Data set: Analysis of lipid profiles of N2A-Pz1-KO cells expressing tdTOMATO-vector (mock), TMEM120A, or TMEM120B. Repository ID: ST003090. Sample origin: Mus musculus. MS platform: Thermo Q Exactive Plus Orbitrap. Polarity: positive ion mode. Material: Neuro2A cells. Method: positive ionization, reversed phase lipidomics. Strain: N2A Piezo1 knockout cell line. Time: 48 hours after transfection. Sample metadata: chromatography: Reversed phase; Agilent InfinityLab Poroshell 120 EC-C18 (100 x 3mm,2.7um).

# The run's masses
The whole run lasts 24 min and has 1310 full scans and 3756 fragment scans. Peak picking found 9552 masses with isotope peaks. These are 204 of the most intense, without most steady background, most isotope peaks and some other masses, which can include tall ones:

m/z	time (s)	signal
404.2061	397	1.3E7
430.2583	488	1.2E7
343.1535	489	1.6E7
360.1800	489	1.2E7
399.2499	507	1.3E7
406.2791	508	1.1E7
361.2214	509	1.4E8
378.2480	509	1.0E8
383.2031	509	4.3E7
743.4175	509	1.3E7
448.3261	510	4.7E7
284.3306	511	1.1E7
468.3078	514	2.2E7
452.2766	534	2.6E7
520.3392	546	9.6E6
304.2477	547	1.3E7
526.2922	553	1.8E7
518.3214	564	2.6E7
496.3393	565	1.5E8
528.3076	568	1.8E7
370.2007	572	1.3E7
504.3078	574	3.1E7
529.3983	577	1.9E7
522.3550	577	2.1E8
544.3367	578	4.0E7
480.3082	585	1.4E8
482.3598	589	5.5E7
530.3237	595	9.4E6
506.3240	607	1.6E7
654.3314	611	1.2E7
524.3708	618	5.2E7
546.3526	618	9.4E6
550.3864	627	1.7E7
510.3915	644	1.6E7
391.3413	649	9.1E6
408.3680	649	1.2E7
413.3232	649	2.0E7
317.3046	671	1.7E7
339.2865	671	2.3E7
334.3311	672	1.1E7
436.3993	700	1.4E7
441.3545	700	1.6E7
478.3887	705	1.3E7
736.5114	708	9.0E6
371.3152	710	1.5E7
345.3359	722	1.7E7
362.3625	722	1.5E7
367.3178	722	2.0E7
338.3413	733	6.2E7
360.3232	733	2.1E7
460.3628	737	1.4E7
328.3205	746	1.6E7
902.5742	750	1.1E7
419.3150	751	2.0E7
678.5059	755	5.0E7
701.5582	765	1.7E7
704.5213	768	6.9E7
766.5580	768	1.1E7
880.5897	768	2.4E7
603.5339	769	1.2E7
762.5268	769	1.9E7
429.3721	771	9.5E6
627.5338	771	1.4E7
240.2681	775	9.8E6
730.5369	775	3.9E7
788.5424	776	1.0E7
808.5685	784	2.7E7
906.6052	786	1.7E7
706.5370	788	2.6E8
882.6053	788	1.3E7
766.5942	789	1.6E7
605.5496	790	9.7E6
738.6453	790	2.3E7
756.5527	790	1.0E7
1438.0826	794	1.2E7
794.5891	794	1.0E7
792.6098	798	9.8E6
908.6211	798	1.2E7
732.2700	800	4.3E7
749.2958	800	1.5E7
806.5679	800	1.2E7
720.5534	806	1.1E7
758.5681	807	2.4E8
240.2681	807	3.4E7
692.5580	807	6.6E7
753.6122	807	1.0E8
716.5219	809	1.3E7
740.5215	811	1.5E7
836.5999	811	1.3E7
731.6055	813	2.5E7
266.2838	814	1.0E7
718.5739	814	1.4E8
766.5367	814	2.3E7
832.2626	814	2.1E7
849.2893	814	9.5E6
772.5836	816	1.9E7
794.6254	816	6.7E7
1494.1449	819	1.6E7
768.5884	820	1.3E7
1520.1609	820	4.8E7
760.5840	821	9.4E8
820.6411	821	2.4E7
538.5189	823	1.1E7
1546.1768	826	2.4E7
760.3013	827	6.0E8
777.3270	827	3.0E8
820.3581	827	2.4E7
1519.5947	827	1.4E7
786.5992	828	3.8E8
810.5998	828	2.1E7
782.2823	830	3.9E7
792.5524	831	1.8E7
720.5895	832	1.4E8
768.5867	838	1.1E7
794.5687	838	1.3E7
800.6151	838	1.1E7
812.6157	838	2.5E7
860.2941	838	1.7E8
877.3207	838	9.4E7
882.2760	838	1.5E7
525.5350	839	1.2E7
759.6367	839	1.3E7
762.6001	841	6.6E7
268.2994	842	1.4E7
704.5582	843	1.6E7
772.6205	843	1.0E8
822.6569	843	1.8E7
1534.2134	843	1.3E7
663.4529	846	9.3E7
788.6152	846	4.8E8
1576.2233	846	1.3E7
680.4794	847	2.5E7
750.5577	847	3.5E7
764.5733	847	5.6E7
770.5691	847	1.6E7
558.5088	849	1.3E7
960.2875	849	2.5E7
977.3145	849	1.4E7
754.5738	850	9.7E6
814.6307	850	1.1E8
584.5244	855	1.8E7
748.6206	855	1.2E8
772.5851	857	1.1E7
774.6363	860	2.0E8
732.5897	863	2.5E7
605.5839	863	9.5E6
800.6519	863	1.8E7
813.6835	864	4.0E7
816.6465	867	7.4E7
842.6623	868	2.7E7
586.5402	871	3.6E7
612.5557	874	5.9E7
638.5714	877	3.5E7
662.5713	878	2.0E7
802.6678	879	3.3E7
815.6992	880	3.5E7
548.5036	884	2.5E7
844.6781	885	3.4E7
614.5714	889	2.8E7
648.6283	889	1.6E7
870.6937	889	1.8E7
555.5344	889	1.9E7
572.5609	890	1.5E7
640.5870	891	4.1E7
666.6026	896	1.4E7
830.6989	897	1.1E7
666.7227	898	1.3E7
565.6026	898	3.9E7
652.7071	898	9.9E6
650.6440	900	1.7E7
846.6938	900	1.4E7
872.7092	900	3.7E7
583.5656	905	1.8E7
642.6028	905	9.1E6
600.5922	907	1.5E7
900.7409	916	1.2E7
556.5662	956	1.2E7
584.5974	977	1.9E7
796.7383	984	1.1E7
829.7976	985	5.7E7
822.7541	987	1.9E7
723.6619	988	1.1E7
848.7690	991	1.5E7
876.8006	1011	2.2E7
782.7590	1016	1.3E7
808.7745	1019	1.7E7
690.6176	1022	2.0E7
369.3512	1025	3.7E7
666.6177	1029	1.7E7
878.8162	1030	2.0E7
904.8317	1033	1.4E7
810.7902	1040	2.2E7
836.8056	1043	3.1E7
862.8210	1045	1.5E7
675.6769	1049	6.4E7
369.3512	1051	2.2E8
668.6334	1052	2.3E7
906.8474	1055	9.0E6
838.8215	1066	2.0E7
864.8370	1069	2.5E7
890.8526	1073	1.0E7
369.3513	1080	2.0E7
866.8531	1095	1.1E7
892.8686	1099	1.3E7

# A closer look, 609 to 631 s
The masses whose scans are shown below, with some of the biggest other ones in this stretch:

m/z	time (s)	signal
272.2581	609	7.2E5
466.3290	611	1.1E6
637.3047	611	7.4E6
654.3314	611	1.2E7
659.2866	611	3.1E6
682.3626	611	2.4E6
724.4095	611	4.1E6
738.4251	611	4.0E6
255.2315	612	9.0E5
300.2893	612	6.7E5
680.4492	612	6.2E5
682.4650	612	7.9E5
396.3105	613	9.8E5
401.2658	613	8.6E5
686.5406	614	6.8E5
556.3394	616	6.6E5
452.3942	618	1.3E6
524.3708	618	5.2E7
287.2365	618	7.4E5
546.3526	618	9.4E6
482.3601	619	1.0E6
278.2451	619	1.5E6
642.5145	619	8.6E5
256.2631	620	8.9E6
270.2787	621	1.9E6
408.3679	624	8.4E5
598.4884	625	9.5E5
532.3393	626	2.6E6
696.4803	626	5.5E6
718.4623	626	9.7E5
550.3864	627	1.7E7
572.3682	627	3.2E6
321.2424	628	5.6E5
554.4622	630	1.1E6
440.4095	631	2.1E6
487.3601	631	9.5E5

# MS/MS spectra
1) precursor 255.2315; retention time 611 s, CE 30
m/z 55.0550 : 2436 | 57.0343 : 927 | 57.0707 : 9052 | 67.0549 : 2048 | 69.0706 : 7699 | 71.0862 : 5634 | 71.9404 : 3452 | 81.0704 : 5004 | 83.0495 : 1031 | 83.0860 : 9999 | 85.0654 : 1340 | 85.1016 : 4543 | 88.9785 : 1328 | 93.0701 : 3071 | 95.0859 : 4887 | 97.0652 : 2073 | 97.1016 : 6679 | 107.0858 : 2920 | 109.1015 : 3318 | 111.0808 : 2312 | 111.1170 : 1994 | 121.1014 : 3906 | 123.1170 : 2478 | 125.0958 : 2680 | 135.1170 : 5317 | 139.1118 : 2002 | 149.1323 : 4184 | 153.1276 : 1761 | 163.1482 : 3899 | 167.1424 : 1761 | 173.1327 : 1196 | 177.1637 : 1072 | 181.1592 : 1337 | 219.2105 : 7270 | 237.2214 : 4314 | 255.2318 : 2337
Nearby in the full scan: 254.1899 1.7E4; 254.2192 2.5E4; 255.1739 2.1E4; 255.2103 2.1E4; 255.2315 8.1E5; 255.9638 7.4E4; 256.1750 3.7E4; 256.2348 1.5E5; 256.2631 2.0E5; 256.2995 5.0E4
The ion is C16H31O2+. Estimated probability 1.00. Class: Fatty Acyls.
Peak assignments: 55.0550 C4H7+; 57.0343 C3H5O+; 57.0707 C4H9+; 67.0549 C5H7+; 69.0706 C5H9+; 71.0862 C5H11+; 81.0704 C6H9+; 83.0495 C5H7O+; 83.0860 C6H11+; 85.0654 C5H9O+; 85.1016 C6H13+; 93.0701 C7H9+; 95.0859 C7H11+; 97.0652 C6H9O+; 97.1016 C7H13+; 107.0858 C8H11+; 109.1015 C8H13+; 111.0808 C7H11O+; 111.1170 C8H15+; 121.1014 C9H13+; 123.1170 C9H15+; 125.0958 C8H13O+; 135.1170 C10H15+; 139.1118 C9H15O+; 153.1276 C10H17O+; 177.1637 C13H21+; 181.1592 C12H21O+; 219.2105 C16H27+; 237.2214 C16H29O+; 255.2318 C16H31O2+ precursor

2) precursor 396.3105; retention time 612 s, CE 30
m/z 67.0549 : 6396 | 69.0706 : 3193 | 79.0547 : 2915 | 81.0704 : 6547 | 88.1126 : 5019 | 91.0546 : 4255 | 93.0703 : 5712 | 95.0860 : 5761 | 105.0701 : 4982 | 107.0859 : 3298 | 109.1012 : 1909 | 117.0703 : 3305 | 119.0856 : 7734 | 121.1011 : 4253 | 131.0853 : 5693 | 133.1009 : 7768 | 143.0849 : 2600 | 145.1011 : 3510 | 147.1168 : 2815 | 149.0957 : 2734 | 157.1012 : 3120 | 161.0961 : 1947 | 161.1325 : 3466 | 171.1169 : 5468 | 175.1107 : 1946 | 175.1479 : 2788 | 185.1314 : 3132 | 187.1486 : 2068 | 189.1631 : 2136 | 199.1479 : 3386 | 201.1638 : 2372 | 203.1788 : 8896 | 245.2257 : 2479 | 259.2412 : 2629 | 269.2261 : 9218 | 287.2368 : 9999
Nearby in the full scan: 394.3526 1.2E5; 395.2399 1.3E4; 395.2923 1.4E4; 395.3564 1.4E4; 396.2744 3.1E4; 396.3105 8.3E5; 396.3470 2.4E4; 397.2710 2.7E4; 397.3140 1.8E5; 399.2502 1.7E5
The ion is C23H42NO4+. Estimated probability 1.00.
Peak assignments: 67.0549 C5H7+; 69.0706 C5H9+; 79.0547 C6H7+; 81.0704 C6H9+; 91.0546 C7H7+; 93.0703 C7H9+; 95.0860 C7H11+; 105.0701 C8H9+; 107.0859 C8H11+; 109.1012 C8H13+; 117.0703 C9H9+; 119.0856 C9H11+; 121.1011 C9H13+; 131.0853 C10H11+; 133.1009 C10H13+; 145.1011 C11H13+; 147.1168 C11H15+; 149.0957 C10H13O+; 157.1012 C12H13+; 161.0961 C11H13O+; 161.1325 C12H17+; 171.1169 C13H15+; 175.1479 C13H19+; 187.1486 C14H19+; 199.1479 C15H19+; 201.1638 C15H21+; 269.2261 C20H29+; 287.2368 C20H31O+

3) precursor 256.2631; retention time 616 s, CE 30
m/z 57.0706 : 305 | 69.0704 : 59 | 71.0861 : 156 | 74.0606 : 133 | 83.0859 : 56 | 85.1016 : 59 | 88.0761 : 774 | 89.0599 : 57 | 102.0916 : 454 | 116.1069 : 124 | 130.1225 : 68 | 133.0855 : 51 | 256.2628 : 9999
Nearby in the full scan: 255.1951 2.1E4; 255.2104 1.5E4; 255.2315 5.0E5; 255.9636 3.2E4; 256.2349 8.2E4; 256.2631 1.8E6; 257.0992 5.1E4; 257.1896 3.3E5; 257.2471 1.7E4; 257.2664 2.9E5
[M+H]+ of C16H33NO; probably Palmitamide, CCCCCCCCCCCCCCCC(N)=O or a near isomer. Estimated probability 0.87. Class: Fatty Acyls.
Peak assignments: 57.0706 C4H9+; 69.0704 C5H9+; 71.0861 C5H11+; 74.0606 C3H8NO+; 83.0859 C6H11+; 85.1016 C6H13+; 88.0761 C4H10NO+; 102.0916 C5H12NO+; 116.1069 C6H14NO+; 130.1225 C7H16NO+; 256.2628 C16H34NO+ precursor

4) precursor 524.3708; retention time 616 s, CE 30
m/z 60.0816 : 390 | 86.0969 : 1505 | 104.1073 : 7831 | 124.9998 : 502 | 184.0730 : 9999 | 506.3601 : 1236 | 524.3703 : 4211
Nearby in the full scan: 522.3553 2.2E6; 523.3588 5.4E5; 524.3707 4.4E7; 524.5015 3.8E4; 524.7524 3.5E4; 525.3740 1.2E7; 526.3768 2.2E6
Fragments are those of a lysophosphatidylcholine. Mass fits LPC 18:0, C26H54NO7P, as [M+H]+. Branching and the place of the chain on the backbone are not determined.
Peak assignments: 86.0969 C5H12N+; 104.1073 C5H14NO+; 124.9998 C2H6O4P+; 184.0730 C5H15NO4P+; 524.3703 C26H55NO7P+ precursor

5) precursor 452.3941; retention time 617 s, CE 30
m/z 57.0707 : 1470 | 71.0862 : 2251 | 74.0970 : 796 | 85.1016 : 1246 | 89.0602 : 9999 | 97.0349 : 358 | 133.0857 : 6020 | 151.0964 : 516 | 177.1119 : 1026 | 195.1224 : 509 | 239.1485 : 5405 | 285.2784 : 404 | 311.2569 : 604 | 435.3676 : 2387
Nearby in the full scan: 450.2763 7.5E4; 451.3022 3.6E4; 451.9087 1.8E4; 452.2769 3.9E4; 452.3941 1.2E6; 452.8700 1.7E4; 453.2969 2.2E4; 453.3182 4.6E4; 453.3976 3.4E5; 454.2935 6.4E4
[M+NH4]+ of C24H50O6; probably CCCCCCCCCCCCCCOCCOCCOCCOCCOCCO or a near isomer. Estimated probability 0.73.
Peak assignments: 57.0707 C4H9+; 71.0862 C5H11+; 85.1016 C6H13+; 151.0964 C6H15O4+; 195.1224 C8H19O5+; 239.1485 C10H23O6+

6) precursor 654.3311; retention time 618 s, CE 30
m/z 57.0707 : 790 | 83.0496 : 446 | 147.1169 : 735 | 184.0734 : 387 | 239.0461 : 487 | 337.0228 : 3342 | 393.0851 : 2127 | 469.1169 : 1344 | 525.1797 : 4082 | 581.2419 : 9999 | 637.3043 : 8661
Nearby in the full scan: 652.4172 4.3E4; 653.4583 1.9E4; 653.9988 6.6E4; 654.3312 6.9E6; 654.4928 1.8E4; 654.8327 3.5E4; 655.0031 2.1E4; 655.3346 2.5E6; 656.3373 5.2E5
Best ion formula, uncertain: C33H54NO8P2+.

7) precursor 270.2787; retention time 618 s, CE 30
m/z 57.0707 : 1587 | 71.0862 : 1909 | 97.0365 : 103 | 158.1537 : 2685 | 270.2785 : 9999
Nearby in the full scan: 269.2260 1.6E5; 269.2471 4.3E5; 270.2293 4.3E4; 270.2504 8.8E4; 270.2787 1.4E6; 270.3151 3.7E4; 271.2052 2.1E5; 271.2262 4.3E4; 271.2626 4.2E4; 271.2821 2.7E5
Ion C17H36NO+, likely [M+H]+ of C17H35NO; structure open. Estimated probability 0.97.
Chance of each structure for C17H35NO [M+H]+: N,N-bis(2-ethylhexyl)formamide, CCCCC(CC)CN(C=O)CC(CC)CCCC (0.28); N,N-dioctylformamide, CCCCCCCCN(C=O)CCCCCCCC (0.06); N-octylnonanamide, CCCCCCCCNC(=O)CCCCCCCC (0.04); not listed (0.62)
Peak assignments: 57.0707 C4H9+; 71.0862 C5H11+; 158.1537 C9H20NO+; 270.2785 C17H36NO+ precursor

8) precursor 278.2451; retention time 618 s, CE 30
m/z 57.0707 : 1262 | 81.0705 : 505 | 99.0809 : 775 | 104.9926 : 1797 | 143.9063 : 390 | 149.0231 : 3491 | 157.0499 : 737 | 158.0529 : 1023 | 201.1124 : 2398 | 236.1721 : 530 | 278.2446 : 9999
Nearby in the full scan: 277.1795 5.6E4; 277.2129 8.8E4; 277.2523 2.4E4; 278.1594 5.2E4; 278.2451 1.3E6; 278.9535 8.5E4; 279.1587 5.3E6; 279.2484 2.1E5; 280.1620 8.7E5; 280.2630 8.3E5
Comes out with scan 3, and the two masses fit one molecule, C16H33NO, as [M+H]+ there and [M+Na]+ here. The ion is then C16H33NNaO+.

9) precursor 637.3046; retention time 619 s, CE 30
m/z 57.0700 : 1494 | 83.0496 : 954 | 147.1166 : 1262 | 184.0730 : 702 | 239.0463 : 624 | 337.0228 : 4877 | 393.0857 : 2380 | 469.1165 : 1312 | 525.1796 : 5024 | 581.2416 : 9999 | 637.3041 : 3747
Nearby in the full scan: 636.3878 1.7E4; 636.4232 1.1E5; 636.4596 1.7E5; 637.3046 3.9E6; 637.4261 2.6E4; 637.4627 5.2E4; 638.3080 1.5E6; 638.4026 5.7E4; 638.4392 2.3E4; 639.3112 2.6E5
Appears at about the same time as scan 6, and together they fit one molecule, C33H50O8P2, as [M+NH4]+ there and [M+H]+ here. The ion is then C33H51O8P2+.

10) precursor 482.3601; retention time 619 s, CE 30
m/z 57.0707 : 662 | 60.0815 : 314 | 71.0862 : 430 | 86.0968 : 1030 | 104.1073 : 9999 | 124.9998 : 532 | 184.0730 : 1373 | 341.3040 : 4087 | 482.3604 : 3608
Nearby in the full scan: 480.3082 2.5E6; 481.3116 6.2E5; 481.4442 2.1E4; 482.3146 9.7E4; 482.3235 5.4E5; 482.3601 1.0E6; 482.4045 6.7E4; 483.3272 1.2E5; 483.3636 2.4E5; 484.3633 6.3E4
Tentatively the lipid LPC O-16:0 (C24H52NO6P, [M+H]+). Estimated probability 0.61.
Peak assignments: 57.0707 C4H9+; 71.0862 C5H11+; 86.0968 C5H12N+; 104.1073 C5H14NO+; 124.9998 C2H6O4P+; 184.0730 C5H15NO4P+; 482.3604 C24H53NO6P+ precursor

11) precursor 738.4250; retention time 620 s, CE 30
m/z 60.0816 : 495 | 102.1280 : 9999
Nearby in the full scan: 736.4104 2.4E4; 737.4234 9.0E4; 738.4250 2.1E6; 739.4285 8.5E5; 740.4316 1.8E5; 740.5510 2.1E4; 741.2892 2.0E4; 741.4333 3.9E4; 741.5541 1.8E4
Low-mass fragments fit 102.1280 C6H16N+. Ranked ion formulas (unconfirmed): C46H58F2N3OS+, score 0.19.

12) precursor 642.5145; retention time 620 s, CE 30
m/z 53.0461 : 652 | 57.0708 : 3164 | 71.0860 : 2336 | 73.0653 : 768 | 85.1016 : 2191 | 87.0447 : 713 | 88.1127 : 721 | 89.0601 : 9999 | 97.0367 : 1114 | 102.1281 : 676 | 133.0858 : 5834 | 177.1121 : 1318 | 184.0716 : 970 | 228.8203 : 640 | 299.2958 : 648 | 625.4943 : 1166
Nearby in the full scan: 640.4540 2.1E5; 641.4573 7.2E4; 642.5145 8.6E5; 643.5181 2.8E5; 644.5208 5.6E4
Ion C33H72NO10+, likely [M+NH4]+ of C33H68O10; structure open. Estimated probability 0.94. Class: Organooxygen compounds.
Peak assignments: 57.0708 C4H9+; 71.0860 C5H11+; 73.0653 C4H9O+; 85.1016 C6H13+; 87.0447 C4H7O2+; 89.0601 C4H9O2+; 133.0858 C6H13O3+; 177.1121 C8H17O4+; 299.2958 C19H39O2+

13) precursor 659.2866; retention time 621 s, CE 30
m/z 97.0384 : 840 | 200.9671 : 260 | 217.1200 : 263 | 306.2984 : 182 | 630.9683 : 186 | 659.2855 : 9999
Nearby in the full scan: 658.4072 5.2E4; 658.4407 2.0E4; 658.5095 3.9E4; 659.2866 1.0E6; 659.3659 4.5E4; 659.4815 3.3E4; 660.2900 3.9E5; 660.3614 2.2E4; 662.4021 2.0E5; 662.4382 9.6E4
Comes out with scan 6, and the two masses fit one molecule, C33H50O8P2, as [M+NH4]+ there and [M+Na]+ here. So this ion is probably C33H50NaO8P2+.

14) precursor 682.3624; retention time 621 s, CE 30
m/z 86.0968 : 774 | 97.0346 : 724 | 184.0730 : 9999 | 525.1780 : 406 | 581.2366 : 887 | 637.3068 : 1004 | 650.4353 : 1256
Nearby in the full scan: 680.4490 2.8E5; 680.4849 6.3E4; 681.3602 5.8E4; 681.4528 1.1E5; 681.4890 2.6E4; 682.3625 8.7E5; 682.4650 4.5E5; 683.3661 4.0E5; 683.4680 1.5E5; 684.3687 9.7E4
Losses from the precursor: C2H7N to 637.3068. Low-mass fragments fit 86.0968 C5H12N+.

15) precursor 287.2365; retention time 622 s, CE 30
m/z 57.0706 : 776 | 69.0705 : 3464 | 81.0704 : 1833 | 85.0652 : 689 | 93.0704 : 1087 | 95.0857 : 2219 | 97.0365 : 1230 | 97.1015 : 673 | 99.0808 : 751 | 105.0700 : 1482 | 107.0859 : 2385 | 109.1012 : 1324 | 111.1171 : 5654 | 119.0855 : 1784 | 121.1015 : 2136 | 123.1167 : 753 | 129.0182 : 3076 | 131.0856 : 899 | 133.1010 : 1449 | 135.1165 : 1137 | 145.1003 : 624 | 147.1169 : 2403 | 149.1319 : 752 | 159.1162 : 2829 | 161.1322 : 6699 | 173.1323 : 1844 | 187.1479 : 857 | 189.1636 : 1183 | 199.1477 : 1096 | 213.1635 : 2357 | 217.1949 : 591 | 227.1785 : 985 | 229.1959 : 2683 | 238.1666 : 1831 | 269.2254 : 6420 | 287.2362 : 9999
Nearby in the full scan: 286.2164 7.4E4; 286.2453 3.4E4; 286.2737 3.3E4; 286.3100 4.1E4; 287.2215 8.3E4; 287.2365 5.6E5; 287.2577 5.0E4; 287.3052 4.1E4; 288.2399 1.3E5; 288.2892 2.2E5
The ion is C20H31O+. Estimated probability 1.00.
Peak assignments: 57.0706 C4H9+; 69.0705 C5H9+; 81.0704 C6H9+; 85.0652 C5H9O+; 93.0704 C7H9+; 95.0857 C7H11+; 97.1015 C7H13+; 99.0808 C6H11O+; 105.0700 C8H9+; 107.0859 C8H11+; 109.1012 C8H13+; 111.1171 C8H15+; 119.0855 C9H11+; 121.1015 C9H13+; 123.1167 C9H15+; 131.0856 C10H11+; 133.1010 C10H13+; 135.1165 C10H15+; 147.1169 C11H15+; 149.1319 C11H17+; 161.1322 C12H17+; 173.1323 C13H17+; 187.1479 C14H19+; 189.1636 C14H21+; 199.1477 C15H19+; 213.1635 C16H21+; 217.1949 C16H25+; 229.1959 C17H25+; 287.2362 C20H31O+ precursor

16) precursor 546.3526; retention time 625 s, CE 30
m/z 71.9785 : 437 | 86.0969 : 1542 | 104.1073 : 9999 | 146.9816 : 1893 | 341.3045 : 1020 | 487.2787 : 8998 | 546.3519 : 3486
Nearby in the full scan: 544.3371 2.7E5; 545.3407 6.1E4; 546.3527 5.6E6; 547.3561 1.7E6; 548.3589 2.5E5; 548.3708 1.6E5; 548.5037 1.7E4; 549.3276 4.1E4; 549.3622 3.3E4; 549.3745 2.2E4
Elutes with scan 4, and the two masses fit one molecule, C26H54NO7P, as [M+H]+ there and [M+Na]+ here. LPC 18:0, C26H54NO7P, [M+Na]+ (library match).
Peak assignments: 86.0969 C5H12N+; 104.1073 C5H14NO+; 146.9816 C2H5NaO4P+; 546.3519 C26H54NNaO7P+ precursor

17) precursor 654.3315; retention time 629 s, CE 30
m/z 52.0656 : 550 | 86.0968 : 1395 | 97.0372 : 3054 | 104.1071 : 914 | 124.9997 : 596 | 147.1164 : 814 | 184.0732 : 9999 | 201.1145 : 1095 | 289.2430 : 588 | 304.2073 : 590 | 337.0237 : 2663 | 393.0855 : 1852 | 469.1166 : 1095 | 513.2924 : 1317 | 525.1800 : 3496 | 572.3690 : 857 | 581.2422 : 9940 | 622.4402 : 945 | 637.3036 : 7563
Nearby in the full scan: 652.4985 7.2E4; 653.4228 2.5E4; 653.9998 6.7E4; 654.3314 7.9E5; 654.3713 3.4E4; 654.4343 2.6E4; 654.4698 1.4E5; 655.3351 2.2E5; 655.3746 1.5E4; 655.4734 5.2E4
Best ion formula, uncertain: C33H54NO8P2+.

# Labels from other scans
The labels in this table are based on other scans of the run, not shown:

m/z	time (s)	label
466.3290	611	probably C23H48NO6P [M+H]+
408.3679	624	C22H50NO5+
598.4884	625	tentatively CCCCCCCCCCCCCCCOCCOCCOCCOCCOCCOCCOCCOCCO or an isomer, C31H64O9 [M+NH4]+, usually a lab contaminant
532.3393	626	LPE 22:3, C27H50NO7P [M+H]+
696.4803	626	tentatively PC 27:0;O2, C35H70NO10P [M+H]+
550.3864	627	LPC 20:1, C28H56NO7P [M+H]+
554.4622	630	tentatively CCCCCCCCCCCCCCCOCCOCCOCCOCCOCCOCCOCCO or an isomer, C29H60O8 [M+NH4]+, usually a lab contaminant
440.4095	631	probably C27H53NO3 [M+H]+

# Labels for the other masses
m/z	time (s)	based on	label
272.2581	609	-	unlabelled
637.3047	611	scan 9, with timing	probably [M+H]+ of the molecule that gives 654.3314 (tentatively C33H50O8P2)
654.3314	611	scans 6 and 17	tentatively C33H54NO8P2+, which with 637.3047 and 659.2866 fits [M+NH4]+ of C33H50O8P2
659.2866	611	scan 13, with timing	probably [M+Na]+ of the molecule that gives 654.3314 (tentatively C33H50O8P2)
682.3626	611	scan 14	unlabelled
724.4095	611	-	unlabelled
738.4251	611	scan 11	unlabelled
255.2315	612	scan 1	C16H31O2+
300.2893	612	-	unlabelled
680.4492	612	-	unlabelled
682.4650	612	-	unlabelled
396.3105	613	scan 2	C23H42NO4+
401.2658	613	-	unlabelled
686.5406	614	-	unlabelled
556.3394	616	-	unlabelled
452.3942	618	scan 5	likely CCCCCCCCCCCCCCOCCOCCOCCOCCOCCO or an isomer, C24H50O6 [M+NH4]+, usually a lab contaminant
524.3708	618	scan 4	LPC 18:0, C26H54NO7P [M+H]+
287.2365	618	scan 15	C20H31O+
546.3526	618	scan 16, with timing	probably [M+Na]+ of the molecule that gives 524.3708 (LPC 18:0)
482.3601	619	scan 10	tentatively LPC O-16:0, C24H52NO6P [M+H]+
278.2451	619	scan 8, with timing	probably [M+Na]+ of the molecule that gives 256.2631 (likely Palmitamide or an isomer), usually a lab contaminant
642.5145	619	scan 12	probably C33H68O10 [M+NH4]+, in a PEG-type series, so probably a contaminant
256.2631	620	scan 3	likely Palmitamide or an isomer, C16H33NO [M+H]+, usually a lab contaminant
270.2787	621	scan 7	probably C17H35NO [M+H]+
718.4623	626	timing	probably [M+Na]+ of the molecule that gives 696.4803 (tentatively PC 27:0;O2)
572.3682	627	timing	probably [M+Na]+ of the molecule that gives 550.3864 (LPC 20:1)
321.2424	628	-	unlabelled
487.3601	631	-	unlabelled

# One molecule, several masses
- At 611 s, 3 masses probably come from one molecule, C33H50O8P2: 654.3314 [M+NH4]+, 637.3047 [M+H]+ and 659.2866 [M+Na]+.
- At 618 s, 2 masses probably come from one molecule, LPC 18:0 (C26H54NO7P): 524.3708 [M+H]+ and 546.3526 [M+Na]+.
- At 620 s, 2 masses probably come from one molecule, likely Palmitamide or an isomer (C16H33NO), usually a lab contaminant: 256.2631 [M+H]+ and 278.2451 [M+Na]+.
- At 626 s, 2 masses probably come from one molecule, tentatively PC 27:0;O2 (C35H70NO10P): 696.4803 [M+H]+ and 718.4623 [M+Na]+.
- At 627 s, 2 masses probably come from one molecule, LPC 20:1 (C28H56NO7P): 550.3864 [M+H]+ and 572.3682 [M+Na]+.